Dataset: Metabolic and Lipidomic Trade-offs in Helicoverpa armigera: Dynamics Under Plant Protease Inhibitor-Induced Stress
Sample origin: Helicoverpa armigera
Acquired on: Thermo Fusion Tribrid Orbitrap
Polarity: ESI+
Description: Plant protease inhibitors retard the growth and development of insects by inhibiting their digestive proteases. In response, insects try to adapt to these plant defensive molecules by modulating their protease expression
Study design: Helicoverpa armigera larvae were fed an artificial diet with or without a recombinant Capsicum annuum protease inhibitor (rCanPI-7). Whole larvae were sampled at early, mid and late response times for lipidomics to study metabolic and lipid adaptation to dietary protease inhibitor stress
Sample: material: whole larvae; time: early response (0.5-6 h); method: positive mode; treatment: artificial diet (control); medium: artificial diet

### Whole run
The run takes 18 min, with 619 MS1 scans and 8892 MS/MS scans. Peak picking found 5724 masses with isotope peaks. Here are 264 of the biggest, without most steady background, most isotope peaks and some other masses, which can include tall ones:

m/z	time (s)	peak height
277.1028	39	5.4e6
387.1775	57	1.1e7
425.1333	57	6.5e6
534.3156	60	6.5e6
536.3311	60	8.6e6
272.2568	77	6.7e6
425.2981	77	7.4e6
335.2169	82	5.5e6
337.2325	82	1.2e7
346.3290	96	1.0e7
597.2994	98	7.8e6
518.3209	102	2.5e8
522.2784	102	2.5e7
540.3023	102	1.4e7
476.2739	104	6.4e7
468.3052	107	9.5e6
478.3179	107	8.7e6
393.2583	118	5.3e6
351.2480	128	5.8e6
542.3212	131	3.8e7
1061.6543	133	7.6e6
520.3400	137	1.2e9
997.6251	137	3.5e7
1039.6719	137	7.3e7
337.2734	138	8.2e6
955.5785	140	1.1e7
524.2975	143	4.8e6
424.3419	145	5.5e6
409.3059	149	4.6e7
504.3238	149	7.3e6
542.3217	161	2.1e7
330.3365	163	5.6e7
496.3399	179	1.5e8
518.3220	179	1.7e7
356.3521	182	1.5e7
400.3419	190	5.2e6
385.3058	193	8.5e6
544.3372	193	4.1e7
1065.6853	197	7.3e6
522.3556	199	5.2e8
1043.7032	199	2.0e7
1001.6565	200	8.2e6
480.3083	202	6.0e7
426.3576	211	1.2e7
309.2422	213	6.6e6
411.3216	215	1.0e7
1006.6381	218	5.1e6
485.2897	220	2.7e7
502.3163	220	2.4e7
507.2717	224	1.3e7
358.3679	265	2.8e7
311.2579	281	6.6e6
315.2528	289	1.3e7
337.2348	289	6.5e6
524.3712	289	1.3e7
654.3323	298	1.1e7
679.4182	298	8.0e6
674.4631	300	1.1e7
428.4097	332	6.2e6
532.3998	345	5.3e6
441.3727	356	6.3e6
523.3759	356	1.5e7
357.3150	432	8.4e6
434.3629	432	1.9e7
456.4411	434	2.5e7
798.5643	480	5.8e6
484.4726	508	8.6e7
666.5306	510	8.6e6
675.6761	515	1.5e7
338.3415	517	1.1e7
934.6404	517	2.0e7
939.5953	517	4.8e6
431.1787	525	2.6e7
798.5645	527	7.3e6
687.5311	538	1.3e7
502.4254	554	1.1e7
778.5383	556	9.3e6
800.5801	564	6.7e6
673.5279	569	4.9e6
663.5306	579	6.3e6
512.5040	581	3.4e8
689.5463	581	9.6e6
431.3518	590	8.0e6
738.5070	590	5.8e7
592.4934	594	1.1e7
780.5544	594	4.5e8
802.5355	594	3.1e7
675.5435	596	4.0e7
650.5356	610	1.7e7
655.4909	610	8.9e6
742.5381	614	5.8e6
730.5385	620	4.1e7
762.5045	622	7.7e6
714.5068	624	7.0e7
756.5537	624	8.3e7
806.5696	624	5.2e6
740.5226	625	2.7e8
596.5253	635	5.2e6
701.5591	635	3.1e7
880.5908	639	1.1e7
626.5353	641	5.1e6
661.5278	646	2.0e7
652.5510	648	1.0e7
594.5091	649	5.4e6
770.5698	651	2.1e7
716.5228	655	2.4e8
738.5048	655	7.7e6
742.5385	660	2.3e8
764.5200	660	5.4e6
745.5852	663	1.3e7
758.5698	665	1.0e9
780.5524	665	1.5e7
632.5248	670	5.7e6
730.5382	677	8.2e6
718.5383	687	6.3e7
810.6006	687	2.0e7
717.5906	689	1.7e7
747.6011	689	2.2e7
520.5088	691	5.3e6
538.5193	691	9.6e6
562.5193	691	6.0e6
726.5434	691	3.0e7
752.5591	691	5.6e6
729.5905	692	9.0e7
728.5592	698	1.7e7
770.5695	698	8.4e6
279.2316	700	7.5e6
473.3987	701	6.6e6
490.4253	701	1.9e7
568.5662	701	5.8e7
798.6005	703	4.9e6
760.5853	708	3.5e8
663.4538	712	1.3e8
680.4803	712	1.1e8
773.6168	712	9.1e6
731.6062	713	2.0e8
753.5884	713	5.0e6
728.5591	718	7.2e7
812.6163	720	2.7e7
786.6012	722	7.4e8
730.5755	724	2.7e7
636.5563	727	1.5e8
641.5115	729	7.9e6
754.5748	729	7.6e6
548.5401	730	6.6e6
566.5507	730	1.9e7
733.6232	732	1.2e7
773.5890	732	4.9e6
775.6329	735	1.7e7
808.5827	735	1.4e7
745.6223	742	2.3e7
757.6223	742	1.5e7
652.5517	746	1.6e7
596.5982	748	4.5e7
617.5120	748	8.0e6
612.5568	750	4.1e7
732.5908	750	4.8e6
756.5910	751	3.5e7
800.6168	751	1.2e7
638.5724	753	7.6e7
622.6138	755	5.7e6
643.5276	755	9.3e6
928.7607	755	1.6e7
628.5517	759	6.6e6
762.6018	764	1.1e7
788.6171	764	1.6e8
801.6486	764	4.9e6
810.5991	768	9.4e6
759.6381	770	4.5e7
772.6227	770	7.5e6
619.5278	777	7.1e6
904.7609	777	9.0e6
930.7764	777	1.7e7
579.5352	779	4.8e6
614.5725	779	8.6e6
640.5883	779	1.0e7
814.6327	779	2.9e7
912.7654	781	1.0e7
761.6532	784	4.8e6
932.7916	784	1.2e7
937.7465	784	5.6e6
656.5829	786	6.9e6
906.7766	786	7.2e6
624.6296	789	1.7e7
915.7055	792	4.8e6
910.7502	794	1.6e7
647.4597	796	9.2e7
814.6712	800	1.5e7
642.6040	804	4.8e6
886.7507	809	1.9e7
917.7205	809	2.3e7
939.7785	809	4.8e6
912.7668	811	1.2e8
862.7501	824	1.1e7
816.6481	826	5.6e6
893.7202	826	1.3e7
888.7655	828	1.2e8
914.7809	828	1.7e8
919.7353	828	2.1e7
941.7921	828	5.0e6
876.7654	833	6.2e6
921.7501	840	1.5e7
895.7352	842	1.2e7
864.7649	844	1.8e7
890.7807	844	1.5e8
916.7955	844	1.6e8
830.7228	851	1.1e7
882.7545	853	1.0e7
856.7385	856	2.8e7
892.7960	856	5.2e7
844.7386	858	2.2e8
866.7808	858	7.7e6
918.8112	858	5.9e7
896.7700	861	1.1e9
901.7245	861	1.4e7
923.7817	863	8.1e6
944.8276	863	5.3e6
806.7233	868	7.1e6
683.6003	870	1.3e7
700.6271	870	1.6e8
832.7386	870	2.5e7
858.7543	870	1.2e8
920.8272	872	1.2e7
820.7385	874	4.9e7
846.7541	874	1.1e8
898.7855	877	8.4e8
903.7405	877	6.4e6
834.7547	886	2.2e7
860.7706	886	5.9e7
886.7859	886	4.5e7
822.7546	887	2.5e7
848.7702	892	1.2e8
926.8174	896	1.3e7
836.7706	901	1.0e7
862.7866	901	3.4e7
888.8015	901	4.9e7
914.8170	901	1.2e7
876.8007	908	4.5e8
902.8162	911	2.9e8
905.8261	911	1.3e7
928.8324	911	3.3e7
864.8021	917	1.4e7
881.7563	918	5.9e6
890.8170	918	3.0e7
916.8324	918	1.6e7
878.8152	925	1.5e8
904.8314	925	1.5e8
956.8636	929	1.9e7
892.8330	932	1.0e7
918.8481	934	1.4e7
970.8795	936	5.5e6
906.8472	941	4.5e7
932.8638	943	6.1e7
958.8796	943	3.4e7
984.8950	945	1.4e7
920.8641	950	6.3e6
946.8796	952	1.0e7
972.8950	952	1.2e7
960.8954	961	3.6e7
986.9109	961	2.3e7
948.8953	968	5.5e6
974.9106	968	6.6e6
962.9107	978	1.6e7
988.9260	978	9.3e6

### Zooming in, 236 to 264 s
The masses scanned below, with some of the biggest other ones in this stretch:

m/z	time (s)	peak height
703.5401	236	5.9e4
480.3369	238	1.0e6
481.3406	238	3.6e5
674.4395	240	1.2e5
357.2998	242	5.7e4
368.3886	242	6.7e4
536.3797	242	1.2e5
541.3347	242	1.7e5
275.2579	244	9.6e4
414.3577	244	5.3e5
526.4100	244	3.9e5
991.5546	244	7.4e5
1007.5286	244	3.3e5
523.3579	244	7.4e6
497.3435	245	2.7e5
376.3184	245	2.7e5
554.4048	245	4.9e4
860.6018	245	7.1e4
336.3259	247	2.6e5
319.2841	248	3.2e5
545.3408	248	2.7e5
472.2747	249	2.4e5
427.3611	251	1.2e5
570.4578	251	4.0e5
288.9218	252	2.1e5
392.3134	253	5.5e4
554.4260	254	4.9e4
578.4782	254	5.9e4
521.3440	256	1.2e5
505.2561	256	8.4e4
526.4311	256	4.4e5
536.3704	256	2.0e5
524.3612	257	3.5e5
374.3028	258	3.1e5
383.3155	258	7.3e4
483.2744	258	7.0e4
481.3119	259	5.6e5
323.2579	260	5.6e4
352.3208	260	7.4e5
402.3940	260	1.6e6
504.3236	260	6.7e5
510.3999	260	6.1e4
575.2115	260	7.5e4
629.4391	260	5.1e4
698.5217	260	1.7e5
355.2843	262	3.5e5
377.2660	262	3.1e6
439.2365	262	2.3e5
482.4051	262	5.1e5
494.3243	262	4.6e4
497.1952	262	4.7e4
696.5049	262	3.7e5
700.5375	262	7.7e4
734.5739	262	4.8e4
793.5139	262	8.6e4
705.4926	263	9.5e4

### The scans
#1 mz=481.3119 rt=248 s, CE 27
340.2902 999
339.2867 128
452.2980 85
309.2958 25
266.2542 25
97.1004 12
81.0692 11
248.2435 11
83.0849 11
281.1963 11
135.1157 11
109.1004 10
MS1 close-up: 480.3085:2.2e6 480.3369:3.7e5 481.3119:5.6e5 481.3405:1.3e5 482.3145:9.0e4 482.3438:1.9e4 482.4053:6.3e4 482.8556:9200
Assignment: Composition C23H47NO7P+; not identified further. The selected precursor is its M+1 isotope peak.

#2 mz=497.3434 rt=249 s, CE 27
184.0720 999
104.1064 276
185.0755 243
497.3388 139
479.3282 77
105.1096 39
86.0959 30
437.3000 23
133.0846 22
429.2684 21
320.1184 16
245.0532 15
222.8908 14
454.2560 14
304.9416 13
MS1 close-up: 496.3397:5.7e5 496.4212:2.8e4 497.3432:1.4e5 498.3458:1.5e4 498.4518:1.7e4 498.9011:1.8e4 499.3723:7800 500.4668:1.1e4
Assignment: Composition C24H51NO7P+; not identified further. The selected precursor is its M+1 isotope peak.

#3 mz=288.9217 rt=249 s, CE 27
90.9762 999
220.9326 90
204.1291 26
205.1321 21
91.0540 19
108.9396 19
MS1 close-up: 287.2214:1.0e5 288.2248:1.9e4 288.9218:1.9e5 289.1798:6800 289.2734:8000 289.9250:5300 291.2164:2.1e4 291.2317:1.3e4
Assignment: Likely inorganic or metal-containing ion.

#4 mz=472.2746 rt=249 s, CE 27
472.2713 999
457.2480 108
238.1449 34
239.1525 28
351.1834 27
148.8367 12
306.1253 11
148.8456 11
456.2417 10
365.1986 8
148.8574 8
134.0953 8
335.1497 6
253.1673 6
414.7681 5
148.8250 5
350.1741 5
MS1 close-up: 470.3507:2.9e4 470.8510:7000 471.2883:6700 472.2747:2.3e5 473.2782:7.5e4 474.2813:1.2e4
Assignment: Likely formula C33H33N3 ([M+H]+, ion C33H34N3+).
Fragment ions:
  134.0953 C9H12N+
  238.1449 C16H18N2+•
  239.1525 C16H19N2+
  306.1253 C23H16N+
  351.1834 C25H23N2+
  365.1986 C26H25N2+
  456.2417 C32H30N3+ (CH4 lost)
  457.2480 C32H31N3+•
  472.2713 C33H34N3+ (precursor)
Chance of each structure for C33H33N3 [M+H]+:
  CN(C)c1ccc(C(c2ccc(N(C)C)cc2)c2ccc(Nc3ccccc3)c3ccccc23)cc1 (0.50)
  not listed (0.50)

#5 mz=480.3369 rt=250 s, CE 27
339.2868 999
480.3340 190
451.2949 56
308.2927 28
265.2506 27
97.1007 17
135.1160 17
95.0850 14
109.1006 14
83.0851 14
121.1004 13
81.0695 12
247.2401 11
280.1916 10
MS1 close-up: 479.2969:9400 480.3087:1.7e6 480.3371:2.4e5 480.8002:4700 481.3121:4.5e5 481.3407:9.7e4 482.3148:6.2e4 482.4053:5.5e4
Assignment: No annotation. The spectrum may be mixed.

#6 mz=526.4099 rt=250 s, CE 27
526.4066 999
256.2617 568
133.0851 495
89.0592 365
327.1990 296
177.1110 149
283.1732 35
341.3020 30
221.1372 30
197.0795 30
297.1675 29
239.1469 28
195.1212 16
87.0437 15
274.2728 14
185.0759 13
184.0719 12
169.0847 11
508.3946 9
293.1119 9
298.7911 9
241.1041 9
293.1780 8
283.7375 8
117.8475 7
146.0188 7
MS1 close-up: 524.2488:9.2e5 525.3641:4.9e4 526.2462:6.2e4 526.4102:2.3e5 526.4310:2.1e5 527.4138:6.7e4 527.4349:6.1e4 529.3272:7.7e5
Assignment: Best ion formula, uncertain: C30H56NO6+. The call may need more than this one scan. The spectrum may be mixed.
Fragment ions:
  197.0795 C10H13O4+
  239.1469 C10H23O6+
  256.2617 C16H34NO+
  297.1675 C16H25O5+
  341.3020 C21H41O3+
  526.4066 C30H56NO6+ (precursor)

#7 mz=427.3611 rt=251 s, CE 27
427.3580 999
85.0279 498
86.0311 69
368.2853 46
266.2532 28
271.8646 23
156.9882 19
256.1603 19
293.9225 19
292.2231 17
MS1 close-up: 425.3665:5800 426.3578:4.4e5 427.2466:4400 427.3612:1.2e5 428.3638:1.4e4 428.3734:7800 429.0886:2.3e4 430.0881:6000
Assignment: Composition C25H48NO4+; not identified further. Class: Fatty Acyls. The selected precursor is its M+1 isotope peak.

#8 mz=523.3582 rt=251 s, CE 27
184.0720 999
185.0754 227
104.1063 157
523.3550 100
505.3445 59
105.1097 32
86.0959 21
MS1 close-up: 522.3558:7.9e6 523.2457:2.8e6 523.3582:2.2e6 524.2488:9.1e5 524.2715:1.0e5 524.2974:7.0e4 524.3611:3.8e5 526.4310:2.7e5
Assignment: Composition C26H53NO7P+; not identified further. Class: Glycerophospholipids. The selected precursor is its M+1 isotope peak. The spectrum may be mixed.

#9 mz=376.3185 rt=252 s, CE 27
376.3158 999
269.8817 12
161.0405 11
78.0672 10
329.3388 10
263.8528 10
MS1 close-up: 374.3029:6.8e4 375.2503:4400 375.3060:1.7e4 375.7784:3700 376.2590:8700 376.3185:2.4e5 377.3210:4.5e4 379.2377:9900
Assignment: Composition C22H43NNaO2+; not identified further. Another ion of the same compound would help confirm this.

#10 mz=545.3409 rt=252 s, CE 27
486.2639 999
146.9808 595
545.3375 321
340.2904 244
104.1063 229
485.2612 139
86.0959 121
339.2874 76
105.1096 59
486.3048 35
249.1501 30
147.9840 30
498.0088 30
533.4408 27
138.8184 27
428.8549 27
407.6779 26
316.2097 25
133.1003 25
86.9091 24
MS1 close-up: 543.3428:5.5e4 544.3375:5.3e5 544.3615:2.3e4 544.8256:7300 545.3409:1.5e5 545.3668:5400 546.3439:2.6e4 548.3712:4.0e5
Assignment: Composition C26H52NNaO7P+; not identified further. The selected precursor is its M+1 isotope peak.

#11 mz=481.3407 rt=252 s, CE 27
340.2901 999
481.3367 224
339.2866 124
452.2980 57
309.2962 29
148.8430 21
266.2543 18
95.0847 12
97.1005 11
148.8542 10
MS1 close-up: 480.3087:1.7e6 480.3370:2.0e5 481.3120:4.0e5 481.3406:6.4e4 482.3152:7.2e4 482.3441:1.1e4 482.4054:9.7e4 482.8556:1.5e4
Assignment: Best ion formula, uncertain: C23H50N2O6P+. Another ion of the same compound would help confirm this. The spectrum may be mixed.

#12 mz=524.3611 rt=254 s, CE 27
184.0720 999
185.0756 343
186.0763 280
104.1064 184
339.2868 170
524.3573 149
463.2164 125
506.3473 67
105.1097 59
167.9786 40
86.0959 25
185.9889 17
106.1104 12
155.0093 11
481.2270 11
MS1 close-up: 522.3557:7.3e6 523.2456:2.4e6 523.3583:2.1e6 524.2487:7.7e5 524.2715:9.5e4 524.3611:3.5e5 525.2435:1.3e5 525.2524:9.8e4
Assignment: Best ion formula, uncertain: C26H53NO7P+. Class: Glycerophospholipids. The selected precursor is its M+2 isotope peak. The spectrum may be mixed.

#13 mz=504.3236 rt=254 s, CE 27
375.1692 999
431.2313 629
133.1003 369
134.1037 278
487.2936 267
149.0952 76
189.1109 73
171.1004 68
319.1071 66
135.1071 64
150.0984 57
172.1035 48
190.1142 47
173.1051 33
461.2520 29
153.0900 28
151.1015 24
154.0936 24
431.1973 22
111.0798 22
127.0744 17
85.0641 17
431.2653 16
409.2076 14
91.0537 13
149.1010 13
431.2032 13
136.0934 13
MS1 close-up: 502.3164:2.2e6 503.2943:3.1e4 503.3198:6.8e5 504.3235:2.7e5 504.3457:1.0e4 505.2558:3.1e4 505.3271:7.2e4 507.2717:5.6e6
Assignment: Best ion formula, uncertain: C29H44NO6+. The selected precursor is its M+2 isotope peak.

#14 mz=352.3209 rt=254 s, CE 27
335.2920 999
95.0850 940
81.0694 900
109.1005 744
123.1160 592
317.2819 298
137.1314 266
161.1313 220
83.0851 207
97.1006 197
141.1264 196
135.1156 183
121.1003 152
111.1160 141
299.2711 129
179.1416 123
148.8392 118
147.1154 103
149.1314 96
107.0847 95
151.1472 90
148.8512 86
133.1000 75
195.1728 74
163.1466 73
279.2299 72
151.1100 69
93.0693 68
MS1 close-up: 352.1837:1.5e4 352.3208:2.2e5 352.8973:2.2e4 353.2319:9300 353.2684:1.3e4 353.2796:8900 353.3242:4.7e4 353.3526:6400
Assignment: Tentatively the lipid FA 22:3 (C22H38O2, [M+NH4]+).
Fragment ions:
  81.0694 C6H9+
  83.0851 C6H11+
  93.0693 C7H9+
  95.0850 C7H11+
  97.1006 C7H13+
  107.0847 C8H11+
  109.1005 C8H13+
  111.1160 C8H15+
  121.1003 C9H13+
  123.1160 C9H15+
  133.1000 C10H13+
  135.1156 C10H15+
  137.1314 C10H17+
  141.1264 C9H17O+
  147.1154 C11H15+
  149.1314 C11H17+
  151.1100 C10H15O+
  151.1472 C11H19+
  161.1313 C12H17+
  163.1466 C12H19+
  179.1416 C12H19O+
  195.1728 C13H23O+
  279.2299 C18H31O2+ (C4H11N lost)
  299.2711 C22H35+ (2 H2O + NH3 lost)
  317.2819 C22H37O+ (H2O + NH3 lost)
  335.2920 C22H39O2+ (NH3 lost)

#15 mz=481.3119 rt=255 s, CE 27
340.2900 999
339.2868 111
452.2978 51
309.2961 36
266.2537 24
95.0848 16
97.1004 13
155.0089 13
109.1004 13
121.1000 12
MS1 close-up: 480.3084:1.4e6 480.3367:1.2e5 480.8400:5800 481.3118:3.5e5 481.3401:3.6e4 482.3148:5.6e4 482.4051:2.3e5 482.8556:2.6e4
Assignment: Composition C23H47NO7P+; not identified further. The selected precursor is its M+1 isotope peak.

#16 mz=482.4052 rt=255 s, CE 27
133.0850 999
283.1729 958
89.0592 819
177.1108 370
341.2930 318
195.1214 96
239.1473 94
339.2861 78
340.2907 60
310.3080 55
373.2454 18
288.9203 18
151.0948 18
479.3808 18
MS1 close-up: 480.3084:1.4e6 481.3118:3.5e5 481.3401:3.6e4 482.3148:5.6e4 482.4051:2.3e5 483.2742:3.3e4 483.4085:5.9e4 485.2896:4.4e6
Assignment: Likely formula C25H52O7 ([M+NH4]+, ion C25H56NO7+).
Fragment ions:
  195.1214 C8H19O5+
  239.1473 C10H23O6+
  283.1729 C12H27O7+
Chance of each structure for C25H52O7 [M+NH4]+:
  CCCCCCCCCCCCCOCCOCCOCCOCCOCCOCCO (0.27)
  CCCCCCCCCCCC(C)OCCOCCOCCOCCOCCOCCO (in silico) (0.08)
  not listed (0.65)

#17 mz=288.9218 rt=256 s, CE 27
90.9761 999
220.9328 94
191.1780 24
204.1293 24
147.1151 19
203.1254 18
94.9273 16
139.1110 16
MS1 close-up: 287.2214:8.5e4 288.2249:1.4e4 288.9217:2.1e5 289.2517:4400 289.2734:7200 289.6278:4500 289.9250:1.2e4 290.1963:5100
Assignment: Likely inorganic or metal-containing ion.

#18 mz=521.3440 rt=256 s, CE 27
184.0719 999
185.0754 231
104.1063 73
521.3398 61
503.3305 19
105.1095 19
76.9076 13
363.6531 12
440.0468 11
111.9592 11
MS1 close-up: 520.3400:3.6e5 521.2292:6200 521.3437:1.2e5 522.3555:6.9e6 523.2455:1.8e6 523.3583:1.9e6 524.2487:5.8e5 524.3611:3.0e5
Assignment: Probably LPC 18:2, C26H50NO7P, as [M+H]+. The selected precursor is its M+1 isotope peak.

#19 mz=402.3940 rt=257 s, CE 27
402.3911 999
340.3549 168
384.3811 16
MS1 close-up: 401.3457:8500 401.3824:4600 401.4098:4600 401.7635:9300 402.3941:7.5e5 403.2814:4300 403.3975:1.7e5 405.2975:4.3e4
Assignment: Likely formula C24H51NO3 ([M+H]+, ion C24H52NO3+). Class: Organonitrogen compounds.
Fragment ions:
  340.3549 C22H46NO+ (C2H6O2 lost)
  384.3811 C24H50NO2+ (H2O lost)
  402.3911 C24H52NO3+ (precursor)
Chance of each structure for C24H51NO3 [M+H]+:
  2-[2-(2-hydroxyethoxy)ethyl-octadecylamino]ethanol, CCCCCCCCCCCCCCCCCCN(CCO)CCOCCO (0.49)
  not listed (0.51)

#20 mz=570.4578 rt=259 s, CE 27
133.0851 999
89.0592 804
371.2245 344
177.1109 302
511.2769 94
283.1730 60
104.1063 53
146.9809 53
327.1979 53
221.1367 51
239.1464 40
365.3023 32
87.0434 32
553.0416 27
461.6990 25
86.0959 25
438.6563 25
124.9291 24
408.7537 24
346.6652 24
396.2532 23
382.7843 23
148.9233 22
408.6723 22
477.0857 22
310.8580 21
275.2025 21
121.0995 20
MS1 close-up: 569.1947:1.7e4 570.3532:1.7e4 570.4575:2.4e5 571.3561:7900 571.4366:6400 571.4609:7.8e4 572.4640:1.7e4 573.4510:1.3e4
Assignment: Likely formula C29H60O9 ([M+NH4]+, ion C29H64NO9+). Class: Organooxygen compounds.
Fragment ions:
  89.0592 C4H9O2+
  133.0851 C6H13O3+
  177.1109 C8H17O4+
  221.1367 C10H21O5+
  283.1730 C12H27O7+
  371.2245 C16H35O9+
Chance of each structure for C29H60O9 [M+NH4]+:
  CCCCCCCCCCCC(C)OCCOCCOCCOCCOCCOCCOCCOCCO (0.26)
  CCCCCCCCCCCCCOCCOCCOCCOCCOCCOCCOCCOCCO (0.14)
  CCCCCCCCCCC(CC)OCCOCCOCCOCCOCCOCCOCCOCCO (in silico) (0.04)
  CCCCCCC(CCCCCC)OCCOCCOCCOCCOCCOCCOCCOCCO (in silico) (0.03)
  not listed (0.53)

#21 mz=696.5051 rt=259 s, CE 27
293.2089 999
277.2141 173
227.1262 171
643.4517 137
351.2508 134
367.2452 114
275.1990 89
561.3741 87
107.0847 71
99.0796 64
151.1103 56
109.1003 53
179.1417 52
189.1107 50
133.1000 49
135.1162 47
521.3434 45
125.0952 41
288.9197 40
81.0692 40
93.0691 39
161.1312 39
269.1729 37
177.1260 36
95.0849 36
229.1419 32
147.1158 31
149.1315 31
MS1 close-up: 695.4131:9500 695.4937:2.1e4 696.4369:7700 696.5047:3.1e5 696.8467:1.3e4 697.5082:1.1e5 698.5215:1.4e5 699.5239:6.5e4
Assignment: Candidate ion formulas, none certain: C39H70NO9+ 0.89. The first would be C39H69NO9 as [M+H]+. If C39H70NO9+: fragments: 643.4517 C39H63O7+, 521.3434 C30H49O7+, 367.2452 C21H35O5+, 351.2508 C21H35O4+, 293.2089 C18H29O3+, 277.2141 C18H29O2+, 275.1990 C18H27O2+, 227.1262 C12H19O4+, 189.1107 C9H17O4+, 179.1417 C12H19O+, 151.1103 C10H15O+, 135.1162 C10H15+, 133.1000 C10H13+, 125.0952 C8H13O+, 109.1003 C8H13+, 107.0847 C8H11+, 99.0796 C6H11O+.

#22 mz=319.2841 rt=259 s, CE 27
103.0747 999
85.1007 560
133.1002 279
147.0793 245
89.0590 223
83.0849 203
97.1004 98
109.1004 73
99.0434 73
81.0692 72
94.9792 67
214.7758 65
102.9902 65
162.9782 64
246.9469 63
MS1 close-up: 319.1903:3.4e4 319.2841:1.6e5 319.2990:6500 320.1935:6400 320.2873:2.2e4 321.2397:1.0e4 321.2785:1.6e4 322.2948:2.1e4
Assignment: Likely formula C18H38O4 ([M+H]+, ion C18H39O4+). Class: Organooxygen compounds.
Fragment ions:
  81.0692 C6H9+
  83.0849 C6H11+
  85.1007 C6H13+
  97.1004 C7H13+
  99.0434 C5H7O2+
  103.0747 C5H11O2+
  109.1004 C8H13+
  133.1002 C10H13+
Chance of each structure for C18H38O4 [M+H]+:
  1-[2-[2-(2-methoxyethoxy)ethoxy]ethoxy]undecane, CCCCCCCCCCCOCCOCCOCCOC (0.11)
  not listed (0.89)

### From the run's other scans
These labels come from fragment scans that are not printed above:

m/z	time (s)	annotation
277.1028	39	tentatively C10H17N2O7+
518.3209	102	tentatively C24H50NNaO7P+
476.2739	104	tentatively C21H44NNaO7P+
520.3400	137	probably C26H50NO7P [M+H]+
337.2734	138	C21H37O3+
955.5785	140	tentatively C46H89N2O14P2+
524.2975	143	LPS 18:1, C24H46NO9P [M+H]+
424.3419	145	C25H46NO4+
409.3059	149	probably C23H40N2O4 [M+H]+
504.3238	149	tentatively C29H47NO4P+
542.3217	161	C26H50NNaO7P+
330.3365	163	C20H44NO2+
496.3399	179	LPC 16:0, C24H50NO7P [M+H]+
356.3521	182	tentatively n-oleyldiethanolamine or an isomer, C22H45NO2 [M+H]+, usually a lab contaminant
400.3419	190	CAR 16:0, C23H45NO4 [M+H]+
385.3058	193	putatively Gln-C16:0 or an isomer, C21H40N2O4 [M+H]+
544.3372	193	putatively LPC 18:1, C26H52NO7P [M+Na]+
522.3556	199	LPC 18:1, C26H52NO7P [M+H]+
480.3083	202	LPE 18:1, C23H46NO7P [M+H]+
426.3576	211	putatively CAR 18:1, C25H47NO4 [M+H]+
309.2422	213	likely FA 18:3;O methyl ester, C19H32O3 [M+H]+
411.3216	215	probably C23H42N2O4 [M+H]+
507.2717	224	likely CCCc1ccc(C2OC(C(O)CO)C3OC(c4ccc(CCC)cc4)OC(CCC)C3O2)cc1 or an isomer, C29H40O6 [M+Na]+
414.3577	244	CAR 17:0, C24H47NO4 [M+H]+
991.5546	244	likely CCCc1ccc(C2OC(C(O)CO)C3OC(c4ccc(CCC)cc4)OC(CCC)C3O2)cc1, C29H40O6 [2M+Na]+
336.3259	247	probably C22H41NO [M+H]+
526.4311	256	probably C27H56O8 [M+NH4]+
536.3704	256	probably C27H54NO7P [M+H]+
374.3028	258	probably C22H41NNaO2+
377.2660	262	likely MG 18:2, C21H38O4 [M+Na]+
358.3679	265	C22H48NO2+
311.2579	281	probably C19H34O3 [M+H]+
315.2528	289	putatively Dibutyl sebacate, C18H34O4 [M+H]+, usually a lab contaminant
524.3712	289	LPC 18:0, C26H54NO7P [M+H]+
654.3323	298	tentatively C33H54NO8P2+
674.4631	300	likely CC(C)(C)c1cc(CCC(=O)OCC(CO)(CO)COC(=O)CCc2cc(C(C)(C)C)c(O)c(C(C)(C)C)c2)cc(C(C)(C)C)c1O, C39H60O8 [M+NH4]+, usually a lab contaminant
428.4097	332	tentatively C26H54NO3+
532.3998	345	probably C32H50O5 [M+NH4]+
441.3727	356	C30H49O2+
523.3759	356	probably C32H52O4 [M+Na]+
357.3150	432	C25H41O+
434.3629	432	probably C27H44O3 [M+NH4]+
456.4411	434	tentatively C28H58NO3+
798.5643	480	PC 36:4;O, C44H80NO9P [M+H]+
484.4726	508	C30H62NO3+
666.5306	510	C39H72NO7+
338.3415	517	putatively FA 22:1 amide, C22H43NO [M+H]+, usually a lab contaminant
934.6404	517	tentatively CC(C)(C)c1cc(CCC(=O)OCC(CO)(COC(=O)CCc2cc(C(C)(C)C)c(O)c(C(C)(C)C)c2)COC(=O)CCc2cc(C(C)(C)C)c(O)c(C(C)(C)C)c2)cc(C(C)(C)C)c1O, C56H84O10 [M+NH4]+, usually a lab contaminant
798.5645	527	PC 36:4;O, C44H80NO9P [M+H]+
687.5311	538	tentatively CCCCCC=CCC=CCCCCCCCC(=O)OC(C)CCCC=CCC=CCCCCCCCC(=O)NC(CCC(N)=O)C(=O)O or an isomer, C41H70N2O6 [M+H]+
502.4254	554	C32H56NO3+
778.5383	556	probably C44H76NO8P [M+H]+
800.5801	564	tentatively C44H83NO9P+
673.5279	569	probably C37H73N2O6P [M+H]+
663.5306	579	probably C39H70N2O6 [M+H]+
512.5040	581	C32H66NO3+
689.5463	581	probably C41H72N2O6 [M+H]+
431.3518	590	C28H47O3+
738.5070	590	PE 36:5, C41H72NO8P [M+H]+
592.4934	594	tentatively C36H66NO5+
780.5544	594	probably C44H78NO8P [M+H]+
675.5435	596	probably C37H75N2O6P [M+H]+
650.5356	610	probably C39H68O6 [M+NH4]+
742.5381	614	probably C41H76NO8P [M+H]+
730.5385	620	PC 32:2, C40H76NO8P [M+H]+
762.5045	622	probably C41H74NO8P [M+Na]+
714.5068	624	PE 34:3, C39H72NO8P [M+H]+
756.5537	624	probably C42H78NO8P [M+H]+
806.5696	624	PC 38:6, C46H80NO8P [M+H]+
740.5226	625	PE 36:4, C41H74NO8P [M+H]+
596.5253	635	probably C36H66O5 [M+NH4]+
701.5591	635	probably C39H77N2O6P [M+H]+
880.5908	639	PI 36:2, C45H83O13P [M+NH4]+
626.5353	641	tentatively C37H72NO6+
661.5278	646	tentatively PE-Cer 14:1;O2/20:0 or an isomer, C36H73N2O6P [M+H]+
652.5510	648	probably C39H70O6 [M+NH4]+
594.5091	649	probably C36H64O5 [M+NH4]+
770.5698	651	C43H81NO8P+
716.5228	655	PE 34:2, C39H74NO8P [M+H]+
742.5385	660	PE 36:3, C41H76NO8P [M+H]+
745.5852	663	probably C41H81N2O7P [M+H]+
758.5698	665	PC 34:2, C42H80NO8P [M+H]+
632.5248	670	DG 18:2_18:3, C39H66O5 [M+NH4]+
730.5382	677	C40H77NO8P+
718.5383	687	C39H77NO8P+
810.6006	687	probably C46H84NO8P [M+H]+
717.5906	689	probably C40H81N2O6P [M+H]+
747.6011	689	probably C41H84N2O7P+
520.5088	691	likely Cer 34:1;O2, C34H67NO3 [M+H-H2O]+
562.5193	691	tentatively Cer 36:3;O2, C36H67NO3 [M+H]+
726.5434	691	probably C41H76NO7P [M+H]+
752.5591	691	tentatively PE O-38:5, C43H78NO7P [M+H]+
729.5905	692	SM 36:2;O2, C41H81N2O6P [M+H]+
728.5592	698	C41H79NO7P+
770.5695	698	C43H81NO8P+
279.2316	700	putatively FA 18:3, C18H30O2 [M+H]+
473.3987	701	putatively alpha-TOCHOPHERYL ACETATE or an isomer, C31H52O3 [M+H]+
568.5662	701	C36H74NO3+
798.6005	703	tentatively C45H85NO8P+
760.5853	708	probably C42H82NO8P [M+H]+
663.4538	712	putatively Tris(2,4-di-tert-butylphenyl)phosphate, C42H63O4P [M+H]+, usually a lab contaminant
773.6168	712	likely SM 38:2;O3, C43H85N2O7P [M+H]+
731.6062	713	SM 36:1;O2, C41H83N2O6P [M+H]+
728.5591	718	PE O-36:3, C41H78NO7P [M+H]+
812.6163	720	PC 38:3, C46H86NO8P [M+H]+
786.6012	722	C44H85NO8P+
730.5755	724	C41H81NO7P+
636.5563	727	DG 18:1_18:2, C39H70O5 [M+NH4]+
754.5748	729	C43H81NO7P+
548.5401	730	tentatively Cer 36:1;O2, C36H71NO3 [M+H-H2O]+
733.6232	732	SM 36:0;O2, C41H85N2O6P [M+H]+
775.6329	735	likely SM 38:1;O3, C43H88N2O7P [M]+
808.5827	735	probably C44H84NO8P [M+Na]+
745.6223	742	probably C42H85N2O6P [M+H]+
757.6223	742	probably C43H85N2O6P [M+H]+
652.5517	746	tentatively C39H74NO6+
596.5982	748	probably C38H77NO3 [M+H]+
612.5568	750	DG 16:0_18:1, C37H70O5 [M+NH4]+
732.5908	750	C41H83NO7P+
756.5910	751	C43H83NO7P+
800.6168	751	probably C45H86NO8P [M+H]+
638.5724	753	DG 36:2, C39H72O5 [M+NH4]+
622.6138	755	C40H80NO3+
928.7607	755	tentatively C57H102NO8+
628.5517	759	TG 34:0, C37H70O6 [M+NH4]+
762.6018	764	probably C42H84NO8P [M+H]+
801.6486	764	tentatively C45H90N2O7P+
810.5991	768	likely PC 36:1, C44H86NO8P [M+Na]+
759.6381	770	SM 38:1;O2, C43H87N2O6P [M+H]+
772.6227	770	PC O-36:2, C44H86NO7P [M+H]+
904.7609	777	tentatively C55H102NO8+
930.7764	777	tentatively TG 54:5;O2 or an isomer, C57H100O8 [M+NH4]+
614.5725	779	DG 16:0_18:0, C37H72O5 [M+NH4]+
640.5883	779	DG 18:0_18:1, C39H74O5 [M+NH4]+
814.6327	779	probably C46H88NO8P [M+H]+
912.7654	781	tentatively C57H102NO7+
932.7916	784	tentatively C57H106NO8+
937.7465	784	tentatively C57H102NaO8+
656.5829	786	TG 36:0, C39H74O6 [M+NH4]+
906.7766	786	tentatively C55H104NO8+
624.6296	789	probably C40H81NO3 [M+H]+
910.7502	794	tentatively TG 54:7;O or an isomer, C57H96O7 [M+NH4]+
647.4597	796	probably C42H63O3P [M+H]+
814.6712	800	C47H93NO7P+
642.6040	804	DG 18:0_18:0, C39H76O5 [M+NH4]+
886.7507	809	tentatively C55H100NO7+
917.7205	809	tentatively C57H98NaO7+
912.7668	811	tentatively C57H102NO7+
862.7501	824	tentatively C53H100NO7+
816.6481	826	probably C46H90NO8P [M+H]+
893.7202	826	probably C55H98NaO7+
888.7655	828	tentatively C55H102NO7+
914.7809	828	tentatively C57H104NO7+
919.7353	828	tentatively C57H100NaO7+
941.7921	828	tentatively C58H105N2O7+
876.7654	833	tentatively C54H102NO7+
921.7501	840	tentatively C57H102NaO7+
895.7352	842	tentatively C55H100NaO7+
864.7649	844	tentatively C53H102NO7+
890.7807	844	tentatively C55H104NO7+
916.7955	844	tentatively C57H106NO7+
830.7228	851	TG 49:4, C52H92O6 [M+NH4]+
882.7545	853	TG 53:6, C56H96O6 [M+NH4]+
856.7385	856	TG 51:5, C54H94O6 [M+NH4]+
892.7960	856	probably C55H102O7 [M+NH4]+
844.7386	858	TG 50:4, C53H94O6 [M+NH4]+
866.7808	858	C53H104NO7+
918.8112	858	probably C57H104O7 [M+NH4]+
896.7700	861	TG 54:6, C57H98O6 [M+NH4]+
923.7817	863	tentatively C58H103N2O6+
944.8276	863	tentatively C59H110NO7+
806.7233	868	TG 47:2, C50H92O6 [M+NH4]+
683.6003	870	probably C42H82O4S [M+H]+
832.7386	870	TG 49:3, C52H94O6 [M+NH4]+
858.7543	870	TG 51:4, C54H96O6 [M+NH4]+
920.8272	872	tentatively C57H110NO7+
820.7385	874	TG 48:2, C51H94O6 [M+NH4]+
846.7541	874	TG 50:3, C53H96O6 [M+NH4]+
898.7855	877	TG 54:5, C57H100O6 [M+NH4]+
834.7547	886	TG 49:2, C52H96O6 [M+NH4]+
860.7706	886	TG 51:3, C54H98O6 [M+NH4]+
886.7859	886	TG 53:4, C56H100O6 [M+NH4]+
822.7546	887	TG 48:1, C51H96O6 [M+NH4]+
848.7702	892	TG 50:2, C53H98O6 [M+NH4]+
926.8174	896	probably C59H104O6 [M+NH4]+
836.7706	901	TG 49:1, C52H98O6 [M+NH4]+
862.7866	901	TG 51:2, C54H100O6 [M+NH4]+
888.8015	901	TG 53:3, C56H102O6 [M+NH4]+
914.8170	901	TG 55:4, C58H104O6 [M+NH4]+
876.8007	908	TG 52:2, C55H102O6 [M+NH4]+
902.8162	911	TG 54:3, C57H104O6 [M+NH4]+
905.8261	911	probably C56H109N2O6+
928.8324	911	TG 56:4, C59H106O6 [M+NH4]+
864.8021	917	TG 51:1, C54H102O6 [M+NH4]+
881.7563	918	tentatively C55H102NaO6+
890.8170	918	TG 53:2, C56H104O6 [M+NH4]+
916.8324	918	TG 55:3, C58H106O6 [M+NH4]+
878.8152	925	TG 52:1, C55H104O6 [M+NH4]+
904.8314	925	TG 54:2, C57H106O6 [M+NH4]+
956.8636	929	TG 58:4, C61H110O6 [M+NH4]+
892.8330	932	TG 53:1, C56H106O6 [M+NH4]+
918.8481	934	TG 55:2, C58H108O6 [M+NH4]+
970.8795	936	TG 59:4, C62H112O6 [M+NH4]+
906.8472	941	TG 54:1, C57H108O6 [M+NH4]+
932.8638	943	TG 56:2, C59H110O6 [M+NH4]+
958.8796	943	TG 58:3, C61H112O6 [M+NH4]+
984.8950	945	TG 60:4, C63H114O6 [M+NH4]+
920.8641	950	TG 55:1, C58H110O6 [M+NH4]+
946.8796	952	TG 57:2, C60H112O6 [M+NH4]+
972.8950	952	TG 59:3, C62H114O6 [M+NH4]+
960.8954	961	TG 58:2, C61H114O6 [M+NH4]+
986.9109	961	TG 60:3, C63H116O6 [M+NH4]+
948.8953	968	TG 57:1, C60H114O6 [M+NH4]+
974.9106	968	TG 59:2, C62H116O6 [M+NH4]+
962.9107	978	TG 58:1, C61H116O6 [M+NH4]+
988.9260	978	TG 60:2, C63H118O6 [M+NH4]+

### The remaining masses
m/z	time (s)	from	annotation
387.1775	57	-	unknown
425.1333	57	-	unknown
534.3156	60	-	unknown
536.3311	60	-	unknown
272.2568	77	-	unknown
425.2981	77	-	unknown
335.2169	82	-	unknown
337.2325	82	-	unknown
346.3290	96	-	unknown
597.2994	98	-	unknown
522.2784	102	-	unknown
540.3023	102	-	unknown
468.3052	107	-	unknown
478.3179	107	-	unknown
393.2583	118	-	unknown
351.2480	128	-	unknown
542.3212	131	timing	probably [M+Na]+ of the molecule that gives 520.3400 (C26H50NO7P)
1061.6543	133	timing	probably [2M+Na]+ of the molecule that gives 520.3400 (C26H50NO7P)
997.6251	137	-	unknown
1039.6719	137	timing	probably [2M+H]+ of the molecule that gives 520.3400 (C26H50NO7P)
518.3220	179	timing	probably [M+Na]+ of the molecule that gives 496.3399 (LPC 16:0)
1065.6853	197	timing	probably [2M+Na]+ of the molecule that gives 522.3556 (LPC 18:1)
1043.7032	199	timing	probably [2M+H]+ of the molecule that gives 522.3556 (LPC 18:1)
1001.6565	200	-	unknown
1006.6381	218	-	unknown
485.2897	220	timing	probably [M+H]+ of the molecule that gives 507.2717 (C29H40O6)
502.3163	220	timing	probably [M+NH4]+ of the molecule that gives 507.2717 (C29H40O6)
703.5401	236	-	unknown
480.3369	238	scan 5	unknown
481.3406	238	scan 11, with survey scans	probably an isotope peak of 480.3369, and not the ion that its scan alone suggests
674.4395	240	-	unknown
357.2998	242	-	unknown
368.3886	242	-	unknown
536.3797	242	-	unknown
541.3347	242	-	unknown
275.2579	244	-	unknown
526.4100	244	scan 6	tentatively C30H56NO6+ (the spectrum may be mixed)
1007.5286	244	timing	probably [2M+K]+ of the molecule that gives 991.5546 (C29H40O6)
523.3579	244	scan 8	perhaps an isotope peak of C26H53NO7P+
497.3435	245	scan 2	perhaps an isotope peak of C24H51NO7P+
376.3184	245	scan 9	probably C22H43NNaO2+
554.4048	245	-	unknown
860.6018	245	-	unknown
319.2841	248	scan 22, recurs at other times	probably C18H38O4 [M+H]+ (perhaps background, or a peak's tail)
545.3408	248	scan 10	perhaps an isotope peak of C26H52NNaO7P+
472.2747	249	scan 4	probably C33H33N3 [M+H]+
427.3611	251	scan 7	perhaps an isotope peak of C25H48NO4+
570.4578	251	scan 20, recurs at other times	probably C29H60O9 [M+NH4]+ (perhaps background, or a peak's tail)
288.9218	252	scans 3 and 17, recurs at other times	probably an inorganic or metal-containing ion (perhaps background, or a peak's tail)
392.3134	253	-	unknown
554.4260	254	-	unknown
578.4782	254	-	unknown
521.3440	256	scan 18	perhaps an isotope peak of C26H51NO7P+
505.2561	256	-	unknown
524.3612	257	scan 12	perhaps an isotope peak of C26H53NO7P+
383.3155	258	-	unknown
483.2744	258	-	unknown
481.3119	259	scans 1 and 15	perhaps an isotope peak of C23H47NO7P+
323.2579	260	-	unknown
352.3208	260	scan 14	tentatively FA 22:3, C22H38O2 [M+NH4]+
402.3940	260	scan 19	probably C24H51NO3 [M+H]+
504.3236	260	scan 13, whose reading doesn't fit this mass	unknown
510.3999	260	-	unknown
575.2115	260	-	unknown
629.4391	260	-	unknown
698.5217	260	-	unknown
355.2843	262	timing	probably [M+H]+ of the molecule that gives 377.2660 (likely MG 18:2)
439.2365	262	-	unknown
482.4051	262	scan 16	probably C25H52O7 [M+NH4]+
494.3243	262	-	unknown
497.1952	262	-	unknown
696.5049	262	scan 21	unknown
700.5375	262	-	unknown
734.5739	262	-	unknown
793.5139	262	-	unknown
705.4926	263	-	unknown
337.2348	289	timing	probably [M+Na]+ of the molecule that gives 315.2528 (putatively Dibutyl sebacate), usually a lab contaminant
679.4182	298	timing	probably [M+Na]+ of the molecule that gives 674.4631 (C39H60O8), usually a lab contaminant
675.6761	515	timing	probably [2M+H]+ of the molecule that gives 338.3415 (putatively FA 22:1 amide), usually a lab contaminant
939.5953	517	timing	probably [M+Na]+ of the molecule that gives 934.6404 (C56H84O10), usually a lab contaminant
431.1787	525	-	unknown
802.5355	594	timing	probably [M+Na]+ of the molecule that gives 780.5544 (C44H78NO8P)
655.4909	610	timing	probably [M+Na]+ of the molecule that gives 650.5356 (C39H68O6)
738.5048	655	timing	probably [M+Na]+ of the molecule that gives 716.5228 (PE 34:2)
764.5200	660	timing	probably [M+Na]+ of the molecule that gives 742.5385 (PE 36:3)
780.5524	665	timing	probably [M+Na]+ of the molecule that gives 758.5698 (PC 34:2)
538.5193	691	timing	probably [M+H]+ of the molecule that gives 520.5088 (likely Cer 34:1;O2)
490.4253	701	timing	probably [M+NH4]+ of the molecule that gives 473.3987 (putatively alpha-TOCHOPHERYL ACETATE or an isomer)
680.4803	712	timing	probably [M+NH4]+ of the molecule that gives 663.4538 (putatively Tris(2,4-di-tert-butylphenyl)phosphate), usually a lab contaminant
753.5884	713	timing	probably [M+Na]+ of the molecule that gives 731.6062 (SM 36:1;O2)
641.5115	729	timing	probably [M+Na]+ of the molecule that gives 636.5563 (DG 18:1_18:2)
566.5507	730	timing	probably [M+H]+ of the molecule that gives 548.5401 (tentatively Cer 36:1;O2)
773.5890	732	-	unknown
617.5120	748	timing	probably [M+Na]+ of the molecule that gives 612.5568 (DG 16:0_18:1)
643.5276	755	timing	probably [M+Na]+ of the molecule that gives 638.5724 (DG 36:2)
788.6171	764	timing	probably [M+H]+ of the molecule that gives 810.5991 (likely PC 36:1)
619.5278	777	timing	probably [M+Na]+ of the molecule that gives 614.5725 (DG 16:0_18:0)
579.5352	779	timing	probably [M+H-H2O]+ of the molecule that gives 614.5725 (DG 16:0_18:0)
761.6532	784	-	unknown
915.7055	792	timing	probably [M+Na]+ of the molecule that gives 910.7502 (tentatively TG 54:7;O or an isomer)
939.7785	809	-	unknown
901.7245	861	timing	probably [M+Na]+ of the molecule that gives 896.7700 (TG 54:6)
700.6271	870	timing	probably [M+NH4]+ of the molecule that gives 683.6003 (C42H82O4S)
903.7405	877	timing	probably [M+Na]+ of the molecule that gives 898.7855 (TG 54:5)

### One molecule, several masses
- At 137 s, 4 masses probably come from one molecule, C26H50NO7P: 520.3400 [M+H]+, 542.3212 [M+Na]+, 1039.6719 [2M+H]+ and 1061.6543 [2M+Na]+.
- At 179 s, 2 masses probably come from one molecule, LPC 16:0 (C24H50NO7P): 496.3399 [M+H]+ and 518.3220 [M+Na]+.
- At 199 s, 3 masses probably come from one molecule, LPC 18:1 (C26H52NO7P): 522.3556 [M+H]+, 1043.7032 [2M+H]+ and 1065.6853 [2M+Na]+.
- At 224 s, 3 masses probably come from one molecule, likely CCCc1ccc(C2OC(C(O)CO)C3OC(c4ccc(CCC)cc4)OC(CCC)C3O2)cc1 or an isomer (C29H40O6): 507.2717 [M+Na]+, 485.2897 [M+H]+ and 502.3163 [M+NH4]+.
- At 244 s, 2 masses probably come from one molecule, likely CCCc1ccc(C2OC(C(O)CO)C3OC(c4ccc(CCC)cc4)OC(CCC)C3O2)cc1 (C29H40O6): 991.5546 [2M+Na]+ and 1007.5286 [2M+K]+.
- At 262 s, 2 masses probably come from one molecule, likely MG 18:2 (C21H38O4): 377.2660 [M+Na]+ and 355.2843 [M+H]+.
- At 289 s, 2 masses probably come from one molecule, putatively Dibutyl sebacate (C18H34O4), usually a lab contaminant: 315.2528 [M+H]+ and 337.2348 [M+Na]+.
- At 300 s, 2 masses probably come from one molecule, likely CC(C)(C)c1cc(CCC(=O)OCC(CO)(CO)COC(=O)CCc2cc(C(C)(C)C)c(O)c(C(C)(C)C)c2)cc(C(C)(C)C)c1O (C39H60O8), usually a lab contaminant: 674.4631 [M+NH4]+ and 679.4182 [M+Na]+.
- At 517 s, 2 masses probably come from one molecule, putatively FA 22:1 amide (C22H43NO), usually a lab contaminant: 338.3415 [M+H]+ and 675.6761 [2M+H]+.
- At 517 s, 2 masses probably come from one molecule, tentatively CC(C)(C)c1cc(CCC(=O)OCC(CO)(COC(=O)CCc2cc(C(C)(C)C)c(O)c(C(C)(C)C)c2)COC(=O)CCc2cc(C(C)(C)C)c(O)c(C(C)(C)C)c2)cc(C(C)(C)C)c1O (C56H84O10), usually a lab contaminant: 934.6404 [M+NH4]+ and 939.5953 [M+Na]+.
- At 594 s, 2 masses probably come from one molecule, C44H78NO8P: 780.5544 [M+H]+ and 802.5355 [M+Na]+.
- At 610 s, 2 masses probably come from one molecule, C39H68O6: 650.5356 [M+NH4]+ and 655.4909 [M+Na]+.
- At 655 s, 2 masses probably come from one molecule, PE 34:2 (C39H74NO8P): 716.5228 [M+H]+ and 738.5048 [M+Na]+.
- At 660 s, 2 masses probably come from one molecule, PE 36:3 (C41H76NO8P): 742.5385 [M+H]+ and 764.5200 [M+Na]+.
- At 665 s, 2 masses probably come from one molecule, PC 34:2 (C42H80NO8P): 758.5698 [M+H]+ and 780.5524 [M+Na]+.
- At 691 s, 2 masses probably come from one molecule, likely Cer 34:1;O2 (C34H67NO3): 520.5088 [M+H-H2O]+ and 538.5193 [M+H]+.
- At 701 s, 2 masses probably come from one molecule, putatively alpha-TOCHOPHERYL ACETATE or an isomer (C31H52O3): 473.3987 [M+H]+ and 490.4253 [M+NH4]+.
- At 712 s, 2 masses probably come from one molecule, putatively Tris(2,4-di-tert-butylphenyl)phosphate (C42H63O4P), usually a lab contaminant: 663.4538 [M+H]+ and 680.4803 [M+NH4]+.
- At 713 s, 2 masses probably come from one molecule, SM 36:1;O2 (C41H83N2O6P): 731.6062 [M+H]+ and 753.5884 [M+Na]+.
- At 727 s, 2 masses probably come from one molecule, DG 18:1_18:2 (C39H70O5): 636.5563 [M+NH4]+ and 641.5115 [M+Na]+.
- At 730 s, 2 masses probably come from one molecule, tentatively Cer 36:1;O2 (C36H71NO3): 548.5401 [M+H-H2O]+ and 566.5507 [M+H]+.
- At 750 s, 2 masses probably come from one molecule, DG 16:0_18:1 (C37H70O5): 612.5568 [M+NH4]+ and 617.5120 [M+Na]+.
- At 753 s, 2 masses probably come from one molecule, DG 36:2 (C39H72O5): 638.5724 [M+NH4]+ and 643.5276 [M+Na]+.
- At 768 s, 2 masses probably come from one molecule, likely PC 36:1 (C44H86NO8P): 810.5991 [M+Na]+ and 788.6171 [M+H]+.
- At 779 s, 3 masses probably come from one molecule, DG 16:0_18:0 (C37H72O5): 614.5725 [M+NH4]+, 619.5278 [M+Na]+ and 579.5352 [M+H-H2O]+.
- At 794 s, 2 masses probably come from one molecule, tentatively TG 54:7;O or an isomer (C57H96O7): 910.7502 [M+NH4]+ and 915.7055 [M+Na]+.
- At 861 s, 2 masses probably come from one molecule, TG 54:6 (C57H98O6): 896.7700 [M+NH4]+ and 901.7245 [M+Na]+.
- At 870 s, 2 masses probably come from one molecule, C42H82O4S: 683.6003 [M+H]+ and 700.6271 [M+NH4]+.
- At 877 s, 2 masses probably come from one molecule, TG 54:5 (C57H100O6): 898.7855 [M+NH4]+ and 903.7405 [M+Na]+.